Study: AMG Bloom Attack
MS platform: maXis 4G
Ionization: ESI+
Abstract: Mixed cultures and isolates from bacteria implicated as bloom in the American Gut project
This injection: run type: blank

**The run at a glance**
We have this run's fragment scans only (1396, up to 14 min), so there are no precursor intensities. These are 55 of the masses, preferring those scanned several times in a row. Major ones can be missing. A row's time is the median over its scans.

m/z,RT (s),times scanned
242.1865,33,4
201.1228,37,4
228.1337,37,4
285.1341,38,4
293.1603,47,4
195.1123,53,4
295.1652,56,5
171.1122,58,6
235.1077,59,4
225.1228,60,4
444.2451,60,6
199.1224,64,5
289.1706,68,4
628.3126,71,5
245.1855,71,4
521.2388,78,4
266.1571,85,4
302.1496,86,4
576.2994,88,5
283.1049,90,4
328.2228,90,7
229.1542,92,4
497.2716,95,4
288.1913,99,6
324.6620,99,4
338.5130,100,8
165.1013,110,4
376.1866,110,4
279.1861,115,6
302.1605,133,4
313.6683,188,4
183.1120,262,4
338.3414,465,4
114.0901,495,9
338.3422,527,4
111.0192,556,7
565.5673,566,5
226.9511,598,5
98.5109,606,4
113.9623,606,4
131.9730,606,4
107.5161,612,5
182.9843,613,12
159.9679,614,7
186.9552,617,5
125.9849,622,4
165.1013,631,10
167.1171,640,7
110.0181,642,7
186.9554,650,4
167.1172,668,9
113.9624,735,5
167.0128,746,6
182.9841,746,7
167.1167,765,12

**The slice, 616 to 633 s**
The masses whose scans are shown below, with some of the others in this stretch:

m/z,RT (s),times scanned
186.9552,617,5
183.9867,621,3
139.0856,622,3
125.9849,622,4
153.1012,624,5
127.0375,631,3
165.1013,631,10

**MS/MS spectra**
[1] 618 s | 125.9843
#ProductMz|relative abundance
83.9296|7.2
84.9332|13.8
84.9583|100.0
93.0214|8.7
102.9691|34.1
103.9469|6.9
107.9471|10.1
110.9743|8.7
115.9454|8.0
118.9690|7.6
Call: Reads as inorganic or metal-containing ion. A better scan would help confirm this. (p = 0.78)

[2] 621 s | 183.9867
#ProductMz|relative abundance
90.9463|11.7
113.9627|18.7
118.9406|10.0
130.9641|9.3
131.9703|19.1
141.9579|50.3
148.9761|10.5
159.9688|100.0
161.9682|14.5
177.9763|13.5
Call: Reads as inorganic or metal-containing ion. (p = 0.80)

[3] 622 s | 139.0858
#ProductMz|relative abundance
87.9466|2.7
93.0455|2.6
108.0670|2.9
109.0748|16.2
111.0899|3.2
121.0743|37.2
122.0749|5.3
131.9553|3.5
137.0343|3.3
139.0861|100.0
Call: Likely formula C7H10N2O ([M+H]+, ion C7H11N2O+). A better scan would help confirm this. (p = 0.87).
Ranked candidates for C7H10N2O [M+H]+: 27% 2-(3-methylpyrazin-2-yl)ethanol, Cc1nccnc1CCO | 19% 2-(6-methylpyrazin-2-yl)ethanol, Cc1cncc(CCO)n1 | 4% 2-(5-methylpyrazin-2-yl)ethanol, Cc1cnc(CCO)cn1 | 3% 3-(2-methyl-1H-imidazol-5-yl)prop-2-en-1-ol, Cc1ncc(C=CCO)[nH]1 | 47% something else
Fragment ions: 109.0748 C6H9N2+ | 111.0899 C6H11N2+ | 121.0743 C7H9N2+ | 139.0861 C7H11N2O+ (precursor)

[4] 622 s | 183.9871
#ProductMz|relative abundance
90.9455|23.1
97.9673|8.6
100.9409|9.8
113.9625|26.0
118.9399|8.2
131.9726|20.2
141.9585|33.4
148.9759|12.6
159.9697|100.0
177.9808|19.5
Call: Reads as inorganic or metal-containing ion. (p = 0.80)

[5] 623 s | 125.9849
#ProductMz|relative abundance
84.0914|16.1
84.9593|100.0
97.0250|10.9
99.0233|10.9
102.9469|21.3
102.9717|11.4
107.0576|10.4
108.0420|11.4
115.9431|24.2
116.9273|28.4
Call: Reads as inorganic or metal-containing ion. (p = 0.80)

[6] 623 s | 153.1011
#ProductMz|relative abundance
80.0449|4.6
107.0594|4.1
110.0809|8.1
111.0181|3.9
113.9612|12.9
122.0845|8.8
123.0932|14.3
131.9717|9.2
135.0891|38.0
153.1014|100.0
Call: Precursor loses H2O to 135.0891, C2H6O to 107.0594. By mass alone: 107.0594 C6H7N2+.

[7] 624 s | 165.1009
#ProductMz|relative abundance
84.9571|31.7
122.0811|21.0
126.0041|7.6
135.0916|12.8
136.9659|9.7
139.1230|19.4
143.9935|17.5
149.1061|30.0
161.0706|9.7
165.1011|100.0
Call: By mass alone: 149.1061 C9H13N2+.

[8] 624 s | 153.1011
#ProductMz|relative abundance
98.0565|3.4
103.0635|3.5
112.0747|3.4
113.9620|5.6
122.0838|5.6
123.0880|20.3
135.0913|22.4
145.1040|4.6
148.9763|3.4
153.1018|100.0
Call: By mass alone: 112.0747 C6H10NO+.

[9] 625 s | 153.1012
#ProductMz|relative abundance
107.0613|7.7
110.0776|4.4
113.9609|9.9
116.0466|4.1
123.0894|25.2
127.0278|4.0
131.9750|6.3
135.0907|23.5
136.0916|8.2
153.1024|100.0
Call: Ion formula C8H13N2O+; adduct and structure open. A better scan would help confirm this.

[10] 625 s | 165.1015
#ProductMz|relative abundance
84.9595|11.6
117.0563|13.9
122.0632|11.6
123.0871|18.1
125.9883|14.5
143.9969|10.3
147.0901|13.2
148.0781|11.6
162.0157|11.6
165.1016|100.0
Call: Tentative composition C9H13N2O+. A better scan would help confirm this.

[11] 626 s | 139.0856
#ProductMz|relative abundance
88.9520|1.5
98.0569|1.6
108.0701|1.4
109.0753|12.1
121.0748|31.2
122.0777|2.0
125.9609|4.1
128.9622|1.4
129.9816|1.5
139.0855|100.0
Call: Likely formula C7H10N2O ([M+H]+, ion C7H11N2O+). A better scan would help confirm this. (p = 0.74).
Fragment ions: 109.0753 C6H9N2+ | 121.0748 C7H9N2+ | 139.0855 C7H11N2O+ (precursor)

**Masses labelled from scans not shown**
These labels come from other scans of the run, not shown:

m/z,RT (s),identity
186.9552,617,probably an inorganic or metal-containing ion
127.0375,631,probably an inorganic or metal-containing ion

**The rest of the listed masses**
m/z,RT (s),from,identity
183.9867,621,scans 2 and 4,probably an inorganic or metal-containing ion
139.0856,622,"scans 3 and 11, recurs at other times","probably C7H10N2O [M+H]+ (perhaps background, or a peak's tail)"
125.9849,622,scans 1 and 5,probably an inorganic or metal-containing ion
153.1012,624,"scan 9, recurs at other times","probably C8H13N2O+ (perhaps background, or a peak's tail)"
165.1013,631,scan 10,tentatively C9H13N2O+